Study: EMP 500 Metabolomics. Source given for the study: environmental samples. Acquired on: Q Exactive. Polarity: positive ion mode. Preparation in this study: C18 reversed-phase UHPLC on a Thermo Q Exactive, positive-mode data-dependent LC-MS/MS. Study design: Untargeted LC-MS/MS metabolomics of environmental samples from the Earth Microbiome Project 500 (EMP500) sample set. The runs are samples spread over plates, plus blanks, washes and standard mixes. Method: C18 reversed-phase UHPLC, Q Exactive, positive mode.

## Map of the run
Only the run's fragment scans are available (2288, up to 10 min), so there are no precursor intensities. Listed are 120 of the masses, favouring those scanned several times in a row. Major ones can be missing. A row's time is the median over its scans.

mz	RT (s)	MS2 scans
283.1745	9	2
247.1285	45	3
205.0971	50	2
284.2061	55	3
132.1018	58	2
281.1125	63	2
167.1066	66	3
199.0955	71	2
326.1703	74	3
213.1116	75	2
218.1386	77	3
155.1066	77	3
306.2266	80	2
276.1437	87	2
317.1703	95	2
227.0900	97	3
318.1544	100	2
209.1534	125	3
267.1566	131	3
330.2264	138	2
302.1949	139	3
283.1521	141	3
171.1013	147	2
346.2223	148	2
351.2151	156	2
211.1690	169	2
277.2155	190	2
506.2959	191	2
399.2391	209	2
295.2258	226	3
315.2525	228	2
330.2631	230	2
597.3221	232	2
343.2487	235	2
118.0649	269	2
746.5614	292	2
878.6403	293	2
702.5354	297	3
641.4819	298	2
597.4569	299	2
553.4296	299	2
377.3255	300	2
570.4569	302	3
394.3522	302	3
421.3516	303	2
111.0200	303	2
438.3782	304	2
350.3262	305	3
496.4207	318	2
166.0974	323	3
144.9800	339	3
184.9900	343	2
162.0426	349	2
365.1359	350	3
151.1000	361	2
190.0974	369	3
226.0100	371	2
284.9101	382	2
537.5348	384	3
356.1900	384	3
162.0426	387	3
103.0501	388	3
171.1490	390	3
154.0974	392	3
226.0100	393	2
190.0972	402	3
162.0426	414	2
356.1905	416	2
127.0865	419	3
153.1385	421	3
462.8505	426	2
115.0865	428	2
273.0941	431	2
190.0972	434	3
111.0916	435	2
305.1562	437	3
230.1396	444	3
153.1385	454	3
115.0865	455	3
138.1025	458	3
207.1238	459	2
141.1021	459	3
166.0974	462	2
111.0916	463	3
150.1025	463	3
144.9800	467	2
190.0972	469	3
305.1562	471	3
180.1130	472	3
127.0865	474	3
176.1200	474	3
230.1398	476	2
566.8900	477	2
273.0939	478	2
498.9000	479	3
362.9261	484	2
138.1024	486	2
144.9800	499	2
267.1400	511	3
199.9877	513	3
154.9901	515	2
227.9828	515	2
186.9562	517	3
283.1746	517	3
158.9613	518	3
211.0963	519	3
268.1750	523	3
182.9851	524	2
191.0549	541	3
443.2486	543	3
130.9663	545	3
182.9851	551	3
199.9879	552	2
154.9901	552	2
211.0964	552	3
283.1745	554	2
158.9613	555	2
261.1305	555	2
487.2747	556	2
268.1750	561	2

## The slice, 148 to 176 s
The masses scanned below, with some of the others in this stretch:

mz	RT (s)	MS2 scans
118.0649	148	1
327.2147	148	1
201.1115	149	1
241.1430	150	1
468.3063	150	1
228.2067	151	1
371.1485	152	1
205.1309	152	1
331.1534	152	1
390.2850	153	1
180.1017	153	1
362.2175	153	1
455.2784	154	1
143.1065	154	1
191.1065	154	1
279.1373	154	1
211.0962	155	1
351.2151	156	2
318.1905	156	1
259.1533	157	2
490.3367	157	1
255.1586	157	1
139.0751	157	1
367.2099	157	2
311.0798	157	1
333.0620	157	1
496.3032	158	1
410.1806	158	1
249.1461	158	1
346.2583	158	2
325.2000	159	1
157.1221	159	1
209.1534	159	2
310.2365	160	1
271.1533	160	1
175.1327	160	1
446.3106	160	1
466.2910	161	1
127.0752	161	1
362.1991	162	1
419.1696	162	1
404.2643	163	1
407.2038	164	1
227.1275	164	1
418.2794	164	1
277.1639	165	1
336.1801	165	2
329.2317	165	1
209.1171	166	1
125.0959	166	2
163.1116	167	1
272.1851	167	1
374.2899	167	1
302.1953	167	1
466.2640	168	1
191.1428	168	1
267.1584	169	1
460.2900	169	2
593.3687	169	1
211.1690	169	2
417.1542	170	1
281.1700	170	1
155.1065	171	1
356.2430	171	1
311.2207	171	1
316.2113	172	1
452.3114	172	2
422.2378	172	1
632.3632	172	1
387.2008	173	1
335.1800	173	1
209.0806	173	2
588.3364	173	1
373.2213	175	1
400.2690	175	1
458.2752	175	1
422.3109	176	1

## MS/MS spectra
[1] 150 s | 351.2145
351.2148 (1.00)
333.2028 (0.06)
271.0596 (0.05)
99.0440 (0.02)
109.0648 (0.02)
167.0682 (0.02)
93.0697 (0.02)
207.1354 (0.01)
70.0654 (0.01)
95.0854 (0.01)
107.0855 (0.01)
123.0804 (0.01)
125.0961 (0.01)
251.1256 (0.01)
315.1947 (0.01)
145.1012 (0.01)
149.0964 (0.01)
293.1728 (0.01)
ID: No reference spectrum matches. Formula: undetermined. Mass differences fit 2 H2O to 315.1947. Low-mass fragments fit 149.0964 C10H13O+, 145.1012 C11H13+, 125.0961 C8H13O+, 123.0804 C8H11O+, 109.0648 C7H9O+, 107.0855 C8H11+, 99.0440 C5H7O2+, 95.0854 C7H11+, 93.0697 C7H9+, 70.0654 C4H8N+. Often a marker: 70.0654 (proline immonium); isomers are possible.

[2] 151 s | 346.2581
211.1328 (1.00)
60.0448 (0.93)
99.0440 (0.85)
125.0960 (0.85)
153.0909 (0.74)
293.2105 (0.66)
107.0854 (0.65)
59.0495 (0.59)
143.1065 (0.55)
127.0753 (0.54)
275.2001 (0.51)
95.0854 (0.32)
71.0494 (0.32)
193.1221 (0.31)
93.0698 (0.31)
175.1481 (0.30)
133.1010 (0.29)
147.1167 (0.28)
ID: Best ion formula, uncertain: C18H36NO5+. Confidence 0.80.
Peak formulas, by exact mass:
  293.2105 C18H29O3+
  275.2001 C18H27O2+
  175.1481 C13H19+
  153.0909 C9H13O2+
  147.1167 C11H15+
  143.1065 C8H15O2+
  133.1010 C10H13+
  127.0753 C7H11O2+
  125.0960 C8H13O+
  107.0854 C8H11+
  99.0440 C5H7O2+
  95.0854 C7H11+
  93.0698 C7H9+
  71.0494 C4H7O+
  59.0495 C3H7O+

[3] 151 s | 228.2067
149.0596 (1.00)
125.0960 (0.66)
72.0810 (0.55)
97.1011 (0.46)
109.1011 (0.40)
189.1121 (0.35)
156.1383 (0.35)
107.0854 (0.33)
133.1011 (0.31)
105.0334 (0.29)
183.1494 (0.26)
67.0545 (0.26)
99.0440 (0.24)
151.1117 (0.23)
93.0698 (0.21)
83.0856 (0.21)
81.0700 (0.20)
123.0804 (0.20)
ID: Ion formula C12H26N3O+; adduct and structure open. This scan alone may not settle the call. Confidence 0.94.
Peak formulas, by exact mass:
  183.1494 C10H19N2O+
  156.1383 C9H18NO+
  125.0960 C8H13O+
  123.0804 C8H11O+
  109.1011 C8H13+
  107.0854 C8H11+
  105.0334 C7H5O+
  97.1011 C7H13+
  93.0698 C7H9+
  83.0856 C6H11+
  81.0700 C6H9+
  72.0810 C4H10N+
  67.0545 C5H7+

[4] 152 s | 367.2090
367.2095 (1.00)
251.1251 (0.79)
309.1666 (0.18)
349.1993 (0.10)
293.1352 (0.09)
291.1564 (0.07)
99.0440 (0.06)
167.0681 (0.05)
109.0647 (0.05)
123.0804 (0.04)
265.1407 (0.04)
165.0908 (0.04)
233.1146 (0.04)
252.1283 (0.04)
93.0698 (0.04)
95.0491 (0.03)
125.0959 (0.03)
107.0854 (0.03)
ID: Reads as magnesium adduct ion (MgC16H36O5Cl+). Confidence 0.67.

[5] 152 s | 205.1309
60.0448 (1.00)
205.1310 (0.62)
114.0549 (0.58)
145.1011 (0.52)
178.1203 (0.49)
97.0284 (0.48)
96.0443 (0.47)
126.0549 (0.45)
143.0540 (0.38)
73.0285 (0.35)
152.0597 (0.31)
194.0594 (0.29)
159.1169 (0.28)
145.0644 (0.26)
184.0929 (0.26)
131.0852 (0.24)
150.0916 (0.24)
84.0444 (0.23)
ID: Best ion formula, uncertain: C10H18N2NaO+. This scan alone may not settle the call. Much of the strong signal is not assigned to this ion.

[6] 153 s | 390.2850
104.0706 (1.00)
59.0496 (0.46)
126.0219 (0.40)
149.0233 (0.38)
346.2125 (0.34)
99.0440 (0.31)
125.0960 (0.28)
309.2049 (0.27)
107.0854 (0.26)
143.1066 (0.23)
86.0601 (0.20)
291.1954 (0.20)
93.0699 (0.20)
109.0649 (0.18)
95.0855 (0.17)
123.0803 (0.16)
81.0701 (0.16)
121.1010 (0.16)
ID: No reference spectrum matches. Formula: undetermined. Low-mass fragments fit 143.1066 C8H15O2+, 125.0960 C8H13O+, 123.0803 C8H11O+, 121.1010 C9H13+, 109.0649 C7H9O+, 107.0854 C8H11+, 104.0706 C4H10NO2+, 99.0440 C5H7O2+, 95.0855 C7H11+, 93.0699 C7H9+, 86.0601 C4H8NO+, 81.0701 C6H9+, 59.0496 C3H7O+.

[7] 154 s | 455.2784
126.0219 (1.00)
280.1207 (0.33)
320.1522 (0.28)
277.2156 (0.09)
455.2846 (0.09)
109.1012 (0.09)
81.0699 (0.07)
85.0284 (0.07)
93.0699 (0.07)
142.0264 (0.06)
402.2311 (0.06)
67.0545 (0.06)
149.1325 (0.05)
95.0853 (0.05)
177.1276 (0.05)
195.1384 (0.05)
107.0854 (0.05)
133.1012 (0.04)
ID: Best ion formula, uncertain: C28H39O5+. The call may need more than this one scan. Much of the strong signal is not assigned to this ion.

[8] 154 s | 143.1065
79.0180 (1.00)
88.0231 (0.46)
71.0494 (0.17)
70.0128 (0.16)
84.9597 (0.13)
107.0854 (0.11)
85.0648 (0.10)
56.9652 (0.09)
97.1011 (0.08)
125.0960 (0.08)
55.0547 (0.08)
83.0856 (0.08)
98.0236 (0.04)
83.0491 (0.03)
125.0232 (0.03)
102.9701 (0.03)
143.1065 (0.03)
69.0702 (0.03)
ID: Ion formula C8H15O2+; adduct and structure open. May be an in-source fragment. Much of the strong signal is not assigned to this ion.

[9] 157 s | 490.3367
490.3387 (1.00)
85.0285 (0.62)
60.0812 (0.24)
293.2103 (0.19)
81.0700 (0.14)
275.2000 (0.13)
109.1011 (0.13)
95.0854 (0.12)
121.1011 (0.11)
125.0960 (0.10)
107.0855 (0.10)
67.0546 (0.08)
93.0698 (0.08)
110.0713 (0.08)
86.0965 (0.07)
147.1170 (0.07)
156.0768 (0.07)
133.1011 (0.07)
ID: Tentatively the lipid CAR 18:1;O4 (C25H47NO8, [M+H]+). Confidence 0.85.
Peak formulas, by exact mass:
  490.3387 C25H48NO8+ precursor
  147.1170 C11H15+
  133.1011 C10H13+
  125.0960 C8H13O+
  121.1011 C9H13+
  109.1011 C8H13+
  107.0855 C8H11+
  95.0854 C7H11+
  93.0698 C7H9+
  86.0965 C5H12N+
  85.0285 C4H5O2+
  81.0700 C6H9+
  67.0546 C5H7+
  60.0812 C3H10N+

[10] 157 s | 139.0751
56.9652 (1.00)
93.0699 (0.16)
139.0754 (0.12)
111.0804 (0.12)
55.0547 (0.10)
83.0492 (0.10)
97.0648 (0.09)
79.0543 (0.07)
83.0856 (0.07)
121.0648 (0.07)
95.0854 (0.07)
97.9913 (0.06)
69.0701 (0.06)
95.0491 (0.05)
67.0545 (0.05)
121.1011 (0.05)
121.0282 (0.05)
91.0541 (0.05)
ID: Ion formula C8H11O2+; adduct and structure open. May be an in-source fragment. Much of the strong signal is not assigned to this ion.

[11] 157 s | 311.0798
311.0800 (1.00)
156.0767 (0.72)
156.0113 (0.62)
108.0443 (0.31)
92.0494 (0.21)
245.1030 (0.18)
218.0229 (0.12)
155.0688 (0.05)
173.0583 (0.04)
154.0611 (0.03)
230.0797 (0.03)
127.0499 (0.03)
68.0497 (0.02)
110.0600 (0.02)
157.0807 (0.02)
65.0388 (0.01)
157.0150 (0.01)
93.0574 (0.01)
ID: C12H14N4O4S, seen as [M+H]+. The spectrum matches Sulfadimethoxine, COc1cc(NS(=O)(=O)c2ccc(N)cc2)nc(OC)n1 (MSI level 2). The isomer Sulfadoxine (COc1ncnc(NS(=O)(=O)c2ccc(N)cc2)c1OC) fits about as well. Class: Benzenoids > Benzene and substituted derivatives.
Peak formulas, by exact mass:
  311.0800 C12H15N4O4S+ precursor
  245.1030 C12H13N4O2+
  218.0229 C6H8N3O4S+
  156.0767 C6H10N3O2+
  156.0113 C6H6NO2S+
  154.0611 C6H8N3O2+
  127.0499 C5H7N2O2+
  110.0600 C6H8NO+
  108.0443 C6H6NO+
  92.0494 C6H6N+
  65.0388 C5H5+

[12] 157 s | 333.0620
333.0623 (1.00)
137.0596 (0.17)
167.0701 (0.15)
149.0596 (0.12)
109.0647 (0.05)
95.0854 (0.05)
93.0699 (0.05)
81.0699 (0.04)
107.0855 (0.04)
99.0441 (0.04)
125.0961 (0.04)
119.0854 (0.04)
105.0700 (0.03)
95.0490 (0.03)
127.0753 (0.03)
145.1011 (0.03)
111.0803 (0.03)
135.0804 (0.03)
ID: Comes out with scan 11, and together they fit one molecule, C12H14N4O4S, as [M+H]+ there and [M+Na]+ here. [M+Na]+ of C12H14N4O4S, probably Sulfadimethoxine, COc1cc(NS(=O)(=O)c2ccc(N)cc2)nc(OC)n1. Confidence 0.74. Class: Benzene and substituted derivatives. Another ion of the same compound would help confirm this.
Peak formulas, by exact mass:
  333.0623 C12H14N4NaO4S+ precursor
  167.0701 C9H11O3+
  149.0596 C9H9O2+
  137.0596 C8H9O2+
  135.0804 C9H11O+
  127.0753 C7H11O2+
  125.0961 C8H13O+
  119.0854 C9H11+
  111.0803 C7H11O+
  109.0647 C7H9O+
  107.0855 C8H11+
  105.0700 C8H9+
  99.0441 C5H7O2+
  95.0854 C7H11+
  95.0490 C6H7O+
  93.0699 C7H9+
  81.0699 C6H9+

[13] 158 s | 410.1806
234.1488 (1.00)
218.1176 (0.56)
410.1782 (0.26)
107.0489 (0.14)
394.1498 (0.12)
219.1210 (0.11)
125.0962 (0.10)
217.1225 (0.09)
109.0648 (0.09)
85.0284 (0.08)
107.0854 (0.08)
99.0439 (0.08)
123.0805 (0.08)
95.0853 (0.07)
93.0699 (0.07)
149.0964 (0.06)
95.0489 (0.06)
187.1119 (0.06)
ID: Likely formula C20H27NO8 ([M+H]+, ion C20H28NO8+). Confidence 0.80.
Peak formulas, by exact mass:
  410.1782 C20H28NO8+ precursor
  394.1498 C19H24NO8+
  234.1488 C14H20NO2+
  218.1176 C13H16NO2+
  217.1225 C14H17O2+
  187.1119 C13H15O+
  149.0964 C10H13O+
  125.0962 C8H13O+
  123.0805 C8H11O+
  109.0648 C7H9O+
  107.0854 C8H11+
  107.0489 C7H7O+
  99.0439 C5H7O2+
  95.0853 C7H11+
  95.0489 C6H7O+
  93.0699 C7H9+
  85.0284 C4H5O2+

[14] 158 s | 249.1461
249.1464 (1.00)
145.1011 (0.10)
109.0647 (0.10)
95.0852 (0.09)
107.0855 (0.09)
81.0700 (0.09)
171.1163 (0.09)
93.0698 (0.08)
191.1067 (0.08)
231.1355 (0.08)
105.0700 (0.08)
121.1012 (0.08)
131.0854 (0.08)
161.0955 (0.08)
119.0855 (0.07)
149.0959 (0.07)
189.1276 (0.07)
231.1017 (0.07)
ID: Best ion formula, uncertain: C13H22NaO3+. Confidence 0.56.
Peak formulas, by exact mass:
  249.1464 C13H22NaO3+ precursor
  231.1355 C13H20NaO2+
  189.1276 C13H17O+
  171.1163 C13H15+
  161.0955 C11H13O+
  149.0959 C10H13O+
  145.1011 C11H13+
  131.0854 C10H11+
  121.1012 C9H13+
  119.0855 C9H11+
  109.0647 C7H9O+
  107.0855 C8H11+
  105.0700 C8H9+
  95.0852 C7H11+
  93.0698 C7H9+
  81.0700 C6H9+

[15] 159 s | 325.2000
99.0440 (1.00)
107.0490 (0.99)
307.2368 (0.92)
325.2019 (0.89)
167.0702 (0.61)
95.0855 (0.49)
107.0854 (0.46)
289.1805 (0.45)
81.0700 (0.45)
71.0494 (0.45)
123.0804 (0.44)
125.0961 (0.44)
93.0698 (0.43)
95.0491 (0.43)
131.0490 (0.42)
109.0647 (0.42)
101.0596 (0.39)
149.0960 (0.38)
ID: Best ion formula, uncertain: C18H29O5+. This scan alone may not settle the call. Confidence 0.78.
Peak formulas, by exact mass:
  325.2019 C18H29O5+ precursor
  289.1805 C18H25O3+
  167.0702 C9H11O3+
  149.0960 C10H13O+
  131.0490 C9H7O+
  125.0961 C8H13O+
  123.0804 C8H11O+
  109.0647 C7H9O+
  107.0854 C8H11+
  107.0490 C7H7O+
  101.0596 C5H9O2+
  99.0440 C5H7O2+
  95.0855 C7H11+
  95.0491 C6H7O+
  93.0698 C7H9+
  81.0700 C6H9+
  71.0494 C4H7O+

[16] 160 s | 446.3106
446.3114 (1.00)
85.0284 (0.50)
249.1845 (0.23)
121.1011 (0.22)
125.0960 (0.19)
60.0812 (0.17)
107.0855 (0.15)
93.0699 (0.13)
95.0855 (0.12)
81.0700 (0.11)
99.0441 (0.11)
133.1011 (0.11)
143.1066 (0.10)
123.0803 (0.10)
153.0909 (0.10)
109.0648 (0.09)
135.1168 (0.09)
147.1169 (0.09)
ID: Tentatively the lipid CAR 16:1;O3 (C23H43NO7, [M+H]+). Confidence 0.82.
Peak formulas, by exact mass:
  446.3114 C23H44NO7+ precursor
  153.0909 C9H13O2+
  147.1169 C11H15+
  143.1066 C8H15O2+
  135.1168 C10H15+
  133.1011 C10H13+
  125.0960 C8H13O+
  123.0803 C8H11O+
  121.1011 C9H13+
  109.0648 C7H9O+
  107.0855 C8H11+
  99.0441 C5H7O2+
  95.0855 C7H11+
  93.0699 C7H9+
  85.0284 C4H5O2+
  81.0700 C6H9+
  60.0812 C3H10N+

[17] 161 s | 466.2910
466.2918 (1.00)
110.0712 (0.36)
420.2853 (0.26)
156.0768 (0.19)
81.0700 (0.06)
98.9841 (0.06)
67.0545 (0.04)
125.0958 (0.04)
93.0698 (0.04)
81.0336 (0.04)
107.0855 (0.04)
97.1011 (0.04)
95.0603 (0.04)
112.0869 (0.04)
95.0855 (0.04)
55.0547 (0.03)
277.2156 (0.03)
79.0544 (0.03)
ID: Best ion formula, uncertain: C24H40N3O6+. Confidence 0.64.
Peak formulas, by exact mass:
  466.2918 C24H40N3O6+ precursor
  420.2853 C23H38N3O4+
  277.2156 C18H29O2+
  156.0768 C6H10N3O2+
  125.0958 C8H13O+
  112.0869 C5H10N3+
  110.0712 C5H8N3+
  107.0855 C8H11+
  97.1011 C7H13+
  95.0855 C7H11+
  95.0603 C5H7N2+
  93.0698 C7H9+
  81.0700 C6H9+
  81.0336 C5H5O+
  79.0544 C6H7+
  67.0545 C5H7+
  55.0547 C4H7+

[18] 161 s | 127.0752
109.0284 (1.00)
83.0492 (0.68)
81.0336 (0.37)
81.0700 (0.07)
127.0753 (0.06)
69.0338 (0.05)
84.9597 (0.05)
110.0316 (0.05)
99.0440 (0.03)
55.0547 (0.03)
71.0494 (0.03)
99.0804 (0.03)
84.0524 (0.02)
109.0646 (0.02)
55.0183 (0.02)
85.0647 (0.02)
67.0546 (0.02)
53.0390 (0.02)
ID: Ion formula C7H11O2+; adduct and structure open. Confidence 1.00.
Peak formulas, by exact mass:
  127.0753 C7H11O2+ precursor
  83.0492 C5H7O+
  81.0700 C6H9+
  81.0336 C5H5O+
  69.0338 C4H5O+

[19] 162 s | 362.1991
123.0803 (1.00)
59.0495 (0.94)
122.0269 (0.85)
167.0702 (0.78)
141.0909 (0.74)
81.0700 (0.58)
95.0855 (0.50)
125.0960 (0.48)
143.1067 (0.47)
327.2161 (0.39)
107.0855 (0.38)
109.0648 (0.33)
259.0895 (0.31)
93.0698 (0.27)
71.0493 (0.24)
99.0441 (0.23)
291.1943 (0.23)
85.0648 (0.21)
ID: Best ion formula, uncertain: C17H32NO5S+. Confidence 0.57.
Peak formulas, by exact mass:
  167.0702 C9H11O3+
  143.1067 C8H15O2+
  141.0909 C8H13O2+
  125.0960 C8H13O+
  123.0803 C8H11O+
  122.0269 C3H8NO2S+
  109.0648 C7H9O+
  107.0855 C8H11+
  99.0441 C5H7O2+
  95.0855 C7H11+
  93.0698 C7H9+
  85.0648 C5H9O+
  81.0700 C6H9+
  71.0493 C4H7O+
  59.0495 C3H7O+

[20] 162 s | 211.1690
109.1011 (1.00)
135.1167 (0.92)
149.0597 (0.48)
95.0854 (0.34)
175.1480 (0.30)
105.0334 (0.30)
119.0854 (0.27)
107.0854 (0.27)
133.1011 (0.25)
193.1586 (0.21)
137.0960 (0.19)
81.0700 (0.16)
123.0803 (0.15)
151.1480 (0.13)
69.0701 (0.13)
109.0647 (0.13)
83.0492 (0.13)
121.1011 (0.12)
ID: Likely formula C13H22O2 ([M+H]+, ion C13H23O2+). Confidence 0.83.
Peak formulas, by exact mass:
  193.1586 C13H21O+
  175.1480 C13H19+
  151.1480 C11H19+
  137.0960 C9H13O+
  135.1167 C10H15+
  133.1011 C10H13+
  123.0803 C8H11O+
  121.1011 C9H13+
  109.1011 C8H13+
  109.0647 C7H9O+
  107.0854 C8H11+
  95.0854 C7H11+
  83.0492 C5H7O+
  81.0700 C6H9+
  69.0701 C5H9+

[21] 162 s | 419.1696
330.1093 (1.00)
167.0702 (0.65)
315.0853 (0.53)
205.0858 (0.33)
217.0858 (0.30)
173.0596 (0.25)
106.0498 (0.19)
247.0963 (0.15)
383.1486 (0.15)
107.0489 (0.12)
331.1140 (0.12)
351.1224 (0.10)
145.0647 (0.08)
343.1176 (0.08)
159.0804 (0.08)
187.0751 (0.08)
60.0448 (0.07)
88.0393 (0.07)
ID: [M+H]+ of C22H26O8; best candidate, uncertain: syringaresinol, COc1cc(C2OCC3C(c4cc(OC)c(O)c(OC)c4)OCC23)cc(OC)c1O. Confidence 0.66.
Peak formulas, by exact mass:
  383.1486 C22H23O6+
  351.1224 C21H19O5+
  343.1176 C19H19O6+
  330.1093 C18H18O6+•
  315.0853 C17H15O6+
  247.0963 C14H15O4+
  217.0858 C13H13O3+
  205.0858 C12H13O3+
  187.0751 C12H11O2+
  173.0596 C11H9O2+
  167.0702 C9H11O3+
  159.0804 C11H11O+
  145.0647 C10H9O+
  107.0489 C7H7O+
Chance of each structure for C22H26O8 [M+H]+:
  syringaresinol, COc1cc(C2OCC3C(c4cc(OC)c(O)c(OC)c4)OCC23)cc(OC)c1O (0.66)
  not listed (0.34)

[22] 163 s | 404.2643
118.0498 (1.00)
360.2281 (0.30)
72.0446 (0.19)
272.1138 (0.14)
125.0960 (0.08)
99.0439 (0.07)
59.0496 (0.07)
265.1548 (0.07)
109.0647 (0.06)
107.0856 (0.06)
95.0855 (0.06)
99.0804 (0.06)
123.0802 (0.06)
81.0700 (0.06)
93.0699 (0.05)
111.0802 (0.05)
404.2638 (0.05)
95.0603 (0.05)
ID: Best ion formula, uncertain: C20H38NO7+. Another ion of the same compound would help confirm this. Confidence 0.73.
Peak formulas, by exact mass:
  404.2638 C20H38NO7+ precursor
  125.0960 C8H13O+
  123.0802 C8H11O+
  118.0498 C4H8NO3+
  111.0802 C7H11O+
  109.0647 C7H9O+
  107.0856 C8H11+
  99.0804 C6H11O+
  99.0439 C5H7O2+
  95.0855 C7H11+
  93.0699 C7H9+
  81.0700 C6H9+
  72.0446 C3H6NO+
  59.0496 C3H7O+

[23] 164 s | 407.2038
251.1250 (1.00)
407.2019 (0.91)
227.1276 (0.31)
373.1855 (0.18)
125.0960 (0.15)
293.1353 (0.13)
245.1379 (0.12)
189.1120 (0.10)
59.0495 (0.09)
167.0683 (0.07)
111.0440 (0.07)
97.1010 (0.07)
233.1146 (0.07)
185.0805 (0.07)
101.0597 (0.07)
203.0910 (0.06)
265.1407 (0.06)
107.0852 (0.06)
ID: Likely formula C20H32O7 ([M+Na]+, ion C20H32NaO7+). Confidence 0.78.
Peak formulas, by exact mass:
  407.2019 C20H32NaO7+ precursor
  293.1353 C14H22NaO5+
  265.1407 C13H22NaO4+
  251.1250 C12H20NaO4+
  245.1379 C12H21O5+
  233.1146 C12H18NaO3+
  227.1276 C12H19O4+
  203.0910 C9H15O5+
  189.1120 C9H17O4+
  185.0805 C9H13O4+
  167.0683 C7H12NaO3+
  125.0960 C8H13O+
  111.0440 C6H7O2+
  107.0852 C8H11+
  101.0597 C5H9O2+
  97.1010 C7H13+
  59.0495 C3H7O+

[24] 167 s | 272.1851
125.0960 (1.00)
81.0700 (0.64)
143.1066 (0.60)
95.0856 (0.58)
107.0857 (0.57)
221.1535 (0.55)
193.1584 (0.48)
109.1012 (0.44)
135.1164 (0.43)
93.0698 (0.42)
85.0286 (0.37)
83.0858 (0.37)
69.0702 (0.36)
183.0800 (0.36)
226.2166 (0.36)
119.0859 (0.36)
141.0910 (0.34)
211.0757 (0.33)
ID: Likely formula C14H22O4 ([M+NH4]+, ion C14H26NO4+). Confidence 0.87.
Peak formulas, by exact mass:
  193.1584 C13H21O+
  143.1066 C8H15O2+
  141.0910 C8H13O2+
  135.1164 C10H15+
  125.0960 C8H13O+
  119.0859 C9H11+
  109.1012 C8H13+
  107.0857 C8H11+
  95.0856 C7H11+
  93.0698 C7H9+
  85.0286 C4H5O2+
  83.0858 C6H11+
  81.0700 C6H9+
  69.0702 C5H9+

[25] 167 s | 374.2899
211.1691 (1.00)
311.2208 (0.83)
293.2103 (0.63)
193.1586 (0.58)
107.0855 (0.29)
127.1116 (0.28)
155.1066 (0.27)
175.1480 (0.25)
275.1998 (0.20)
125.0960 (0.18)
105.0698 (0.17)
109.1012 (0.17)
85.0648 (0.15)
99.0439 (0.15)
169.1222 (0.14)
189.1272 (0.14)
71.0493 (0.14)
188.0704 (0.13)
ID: Best ion formula, uncertain: C20H40NO5+. This scan alone may not settle the call. Confidence 0.85.
Peak formulas, by exact mass:
  311.2208 C18H31O4+
  293.2103 C18H29O3+
  275.1998 C18H27O2+
  211.1691 C13H23O2+
  193.1586 C13H21O+
  189.1272 C13H17O+
  175.1480 C13H19+
  169.1222 C10H17O2+
  155.1066 C9H15O2+
  127.1116 C8H15O+
  125.0960 C8H13O+
  109.1012 C8H13+
  107.0855 C8H11+
  105.0698 C8H9+
  99.0439 C5H7O2+
  85.0648 C5H9O+
  71.0493 C4H7O+

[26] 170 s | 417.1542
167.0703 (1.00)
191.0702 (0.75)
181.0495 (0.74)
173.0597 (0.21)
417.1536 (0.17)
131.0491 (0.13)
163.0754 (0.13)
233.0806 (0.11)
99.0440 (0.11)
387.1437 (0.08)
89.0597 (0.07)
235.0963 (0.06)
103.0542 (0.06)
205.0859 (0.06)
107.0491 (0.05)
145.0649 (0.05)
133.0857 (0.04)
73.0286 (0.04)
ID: Ion formula C22H25O8+; adduct and structure open. Confidence 0.97. Class: Furanoid lignans.
Peak formulas, by exact mass:
  417.1536 C22H25O8+ precursor
  387.1437 C21H23O7+
  235.0963 C13H15O4+
  233.0806 C13H13O4+
  205.0859 C12H13O3+
  191.0702 C11H11O3+
  181.0495 C9H9O4+
  173.0597 C11H9O2+
  167.0703 C9H11O3+
  163.0754 C10H11O2+
  145.0649 C10H9O+
  133.0857 C6H13O3+
  131.0491 C9H7O+
  107.0491 C7H7O+
  103.0542 C8H7+
  99.0440 C5H7O2+
  89.0597 C4H9O2+
  73.0286 C3H5O2+

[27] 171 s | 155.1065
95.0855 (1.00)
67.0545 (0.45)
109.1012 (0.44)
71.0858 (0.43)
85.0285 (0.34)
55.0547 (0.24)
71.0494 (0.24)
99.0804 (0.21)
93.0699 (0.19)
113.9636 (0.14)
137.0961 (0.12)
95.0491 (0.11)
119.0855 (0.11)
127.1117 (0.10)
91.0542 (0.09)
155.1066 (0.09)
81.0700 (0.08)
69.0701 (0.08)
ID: Ion formula C9H15O2+; adduct and structure open. Confidence 1.00.
Peak formulas, by exact mass:
  155.1066 C9H15O2+ precursor
  137.0961 C9H13O+
  127.1117 C8H15O+
  119.0855 C9H11+
  109.1012 C8H13+
  99.0804 C6H11O+
  95.0855 C7H11+
  95.0491 C6H7O+
  93.0699 C7H9+
  91.0542 C7H7+
  85.0285 C4H5O2+
  81.0700 C6H9+
  71.0858 C5H11+
  71.0494 C4H7O+
  69.0701 C5H9+
  67.0545 C5H7+
  55.0547 C4H7+

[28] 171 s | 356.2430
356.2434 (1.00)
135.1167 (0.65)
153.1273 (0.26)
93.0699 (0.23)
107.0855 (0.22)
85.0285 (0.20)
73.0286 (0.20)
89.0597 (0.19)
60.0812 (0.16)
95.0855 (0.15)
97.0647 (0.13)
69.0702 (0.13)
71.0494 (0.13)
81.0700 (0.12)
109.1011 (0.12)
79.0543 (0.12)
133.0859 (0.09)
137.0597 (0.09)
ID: Ion formula C19H34NO5+; adduct and structure open. Confidence 0.92.
Peak formulas, by exact mass:
  356.2434 C19H34NO5+ precursor
  153.1273 C10H17O+
  137.0597 C8H9O2+
  135.1167 C10H15+
  109.1011 C8H13+
  107.0855 C8H11+
  97.0647 C6H9O+
  95.0855 C7H11+
  93.0699 C7H9+
  85.0285 C4H5O2+
  81.0700 C6H9+
  79.0543 C6H7+
  73.0286 C3H5O2+
  71.0494 C4H7O+
  69.0702 C5H9+
  60.0812 C3H10N+

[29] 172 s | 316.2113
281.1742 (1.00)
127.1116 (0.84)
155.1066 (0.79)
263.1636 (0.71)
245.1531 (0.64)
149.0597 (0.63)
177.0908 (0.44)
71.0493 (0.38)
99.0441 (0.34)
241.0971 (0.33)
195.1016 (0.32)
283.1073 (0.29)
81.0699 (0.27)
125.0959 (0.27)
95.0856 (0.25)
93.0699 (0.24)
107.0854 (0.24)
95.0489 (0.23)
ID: Ion formula C16H30NO5+; adduct and structure open. Confidence 1.00.
Peak formulas, by exact mass:
  281.1742 C16H25O4+
  263.1636 C16H23O3+
  245.1531 C16H21O2+
  155.1066 C9H15O2+
  149.0597 C9H9O2+
  127.1116 C8H15O+
  125.0959 C8H13O+
  107.0854 C8H11+
  99.0441 C5H7O2+
  95.0856 C7H11+
  95.0489 C6H7O+
  93.0699 C7H9+
  81.0699 C6H9+
  71.0493 C4H7O+

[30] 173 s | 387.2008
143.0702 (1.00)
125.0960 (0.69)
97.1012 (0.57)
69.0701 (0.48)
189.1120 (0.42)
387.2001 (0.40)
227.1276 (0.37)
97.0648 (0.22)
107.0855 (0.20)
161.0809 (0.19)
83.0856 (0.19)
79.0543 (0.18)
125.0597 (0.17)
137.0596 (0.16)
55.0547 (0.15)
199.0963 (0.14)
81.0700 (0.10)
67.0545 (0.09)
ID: Ion formula C19H31O8+; adduct and structure open. Confidence 0.96.
Peak formulas, by exact mass:
  387.2001 C19H31O8+ precursor
  227.1276 C12H19O4+
  199.0963 C10H15O4+
  189.1120 C9H17O4+
  161.0809 C7H13O4+
  143.0702 C7H11O3+
  137.0596 C8H9O2+
  125.0960 C8H13O+
  125.0597 C7H9O2+
  107.0855 C8H11+
  97.1012 C7H13+
  97.0648 C6H9O+
  83.0856 C6H11+
  81.0700 C6H9+
  79.0543 C6H7+
  69.0701 C5H9+
  67.0545 C5H7+
  55.0547 C4H7+

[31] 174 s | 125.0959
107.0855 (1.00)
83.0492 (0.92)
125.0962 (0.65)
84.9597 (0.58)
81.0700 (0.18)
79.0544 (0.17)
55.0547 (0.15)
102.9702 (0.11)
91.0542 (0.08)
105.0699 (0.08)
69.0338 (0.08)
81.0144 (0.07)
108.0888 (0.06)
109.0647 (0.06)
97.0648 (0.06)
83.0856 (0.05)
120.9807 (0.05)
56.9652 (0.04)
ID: Ion formula C8H13O+; adduct and structure open. May be an in-source fragment. Confidence 1.00.
Peak formulas, by exact mass:
  125.0962 C8H13O+ precursor
  109.0647 C7H9O+
  107.0855 C8H11+
  97.0648 C6H9O+
  91.0542 C7H7+
  83.0856 C6H11+
  83.0492 C5H7O+
  81.0700 C6H9+
  79.0544 C6H7+
  69.0338 C4H5O+
  55.0547 C4H7+

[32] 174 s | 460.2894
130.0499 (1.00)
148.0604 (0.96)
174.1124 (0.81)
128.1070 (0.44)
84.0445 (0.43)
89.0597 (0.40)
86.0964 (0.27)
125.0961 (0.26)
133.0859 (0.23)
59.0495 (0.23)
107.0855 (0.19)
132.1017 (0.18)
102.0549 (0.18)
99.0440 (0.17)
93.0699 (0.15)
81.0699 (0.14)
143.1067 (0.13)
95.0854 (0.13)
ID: Likely formula C23H41NO8 ([M+H]+, ion C23H42NO8+). Confidence 0.94. Class: Carboxylic acids and derivatives.
Peak formulas, by exact mass:
  174.1124 C8H16NO3+
  148.0604 C5H10NO4+
  143.1067 C8H15O2+
  133.0859 C6H13O3+
  132.1017 C6H14NO2+
  130.0499 C5H8NO3+
  128.1070 C7H14NO+
  125.0961 C8H13O+
  107.0855 C8H11+
  102.0549 C4H8NO2+
  99.0440 C5H7O2+
  95.0854 C7H11+
  93.0699 C7H9+
  89.0597 C4H9O2+
  86.0964 C5H12N+
  84.0445 C4H6NO+
  81.0699 C6H9+
  59.0495 C3H7O+

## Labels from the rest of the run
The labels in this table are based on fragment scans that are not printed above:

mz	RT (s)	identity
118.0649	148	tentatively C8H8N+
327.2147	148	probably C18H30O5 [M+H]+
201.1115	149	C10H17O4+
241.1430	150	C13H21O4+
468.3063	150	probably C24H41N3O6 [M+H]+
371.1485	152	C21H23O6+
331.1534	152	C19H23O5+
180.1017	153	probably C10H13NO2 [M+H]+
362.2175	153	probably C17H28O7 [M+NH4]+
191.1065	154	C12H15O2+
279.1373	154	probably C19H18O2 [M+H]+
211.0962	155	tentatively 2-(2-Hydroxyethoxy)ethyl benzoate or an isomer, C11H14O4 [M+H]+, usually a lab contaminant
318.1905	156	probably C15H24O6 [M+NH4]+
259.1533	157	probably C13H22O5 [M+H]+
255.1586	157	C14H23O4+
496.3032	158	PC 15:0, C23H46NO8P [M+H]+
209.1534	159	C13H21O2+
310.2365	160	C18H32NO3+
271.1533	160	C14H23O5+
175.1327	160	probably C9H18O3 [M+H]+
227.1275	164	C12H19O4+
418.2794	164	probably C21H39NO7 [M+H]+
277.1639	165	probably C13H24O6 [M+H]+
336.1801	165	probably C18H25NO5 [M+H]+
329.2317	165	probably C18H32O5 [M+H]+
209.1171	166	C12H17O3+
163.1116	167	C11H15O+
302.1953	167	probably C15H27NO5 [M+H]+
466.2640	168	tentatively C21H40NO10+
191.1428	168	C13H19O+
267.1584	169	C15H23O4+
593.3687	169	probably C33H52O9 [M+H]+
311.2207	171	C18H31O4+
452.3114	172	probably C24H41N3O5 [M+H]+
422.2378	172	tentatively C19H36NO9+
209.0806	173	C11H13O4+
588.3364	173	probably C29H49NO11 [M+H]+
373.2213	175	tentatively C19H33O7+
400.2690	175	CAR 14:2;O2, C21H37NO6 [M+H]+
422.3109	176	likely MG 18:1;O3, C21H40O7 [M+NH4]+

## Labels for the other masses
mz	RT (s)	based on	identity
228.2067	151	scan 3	probably C12H26N3O+
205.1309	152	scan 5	tentatively C10H18N2NaO+ (the spectrum may be mixed)
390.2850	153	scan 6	not assigned
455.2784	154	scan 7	tentatively C28H39O5+ (the spectrum may be mixed)
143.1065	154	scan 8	probably C8H15O2+ (the spectrum may be mixed)
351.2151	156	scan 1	not assigned
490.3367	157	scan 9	tentatively CAR 18:1;O4, C25H47NO8 [M+H]+
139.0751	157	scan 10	probably C8H11O2+ (the spectrum may be mixed)
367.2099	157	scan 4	probably a magnesium adduct ion
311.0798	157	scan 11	putatively Sulfadimethoxine or an isomer, C12H14N4O4S [M+H]+, often an added standard
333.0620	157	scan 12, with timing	probably [M+Na]+ of the molecule that gives 311.0798 (putatively Sulfadimethoxine or an isomer), often an added standard
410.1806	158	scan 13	probably C20H27NO8 [M+H]+
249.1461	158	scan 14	tentatively C13H22NaO3+
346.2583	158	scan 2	tentatively C18H36NO5+
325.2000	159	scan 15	tentatively C18H29O5+
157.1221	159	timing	probably [M+H-H2O]+ of the molecule that gives 175.1327 (C9H18O3)
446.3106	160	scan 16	tentatively CAR 16:1;O3, C23H43NO7 [M+H]+
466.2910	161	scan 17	tentatively C24H40N3O6+
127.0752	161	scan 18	C7H11O2+
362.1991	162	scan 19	tentatively C17H32NO5S+
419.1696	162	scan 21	tentatively syringaresinol, C22H26O8 [M+H]+
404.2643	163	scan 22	tentatively C20H38NO7+
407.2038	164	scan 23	probably C20H32O7 [M+Na]+
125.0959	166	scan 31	C8H13O+
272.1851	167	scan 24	probably C14H22O4 [M+NH4]+
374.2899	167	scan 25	tentatively C20H40NO5+
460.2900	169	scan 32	probably C23H41NO8 [M+H]+
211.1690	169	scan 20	probably C13H22O2 [M+H]+
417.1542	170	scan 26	C22H25O8+
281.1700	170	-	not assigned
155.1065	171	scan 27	C9H15O2+
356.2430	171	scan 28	C19H34NO5+
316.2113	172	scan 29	C16H30NO5+
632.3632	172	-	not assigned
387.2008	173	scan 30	C19H31O8+
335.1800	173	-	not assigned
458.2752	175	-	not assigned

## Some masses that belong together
- At 157 s, 2 masses probably come from one molecule, putatively Sulfadimethoxine or an isomer (C12H14N4O4S), often an added standard: 311.0798 [M+H]+ and 333.0620 [M+Na]+.
- At 160 s, 2 masses probably come from one molecule, C9H18O3: 175.1327 [M+H]+ and 157.1221 [M+H-H2O]+.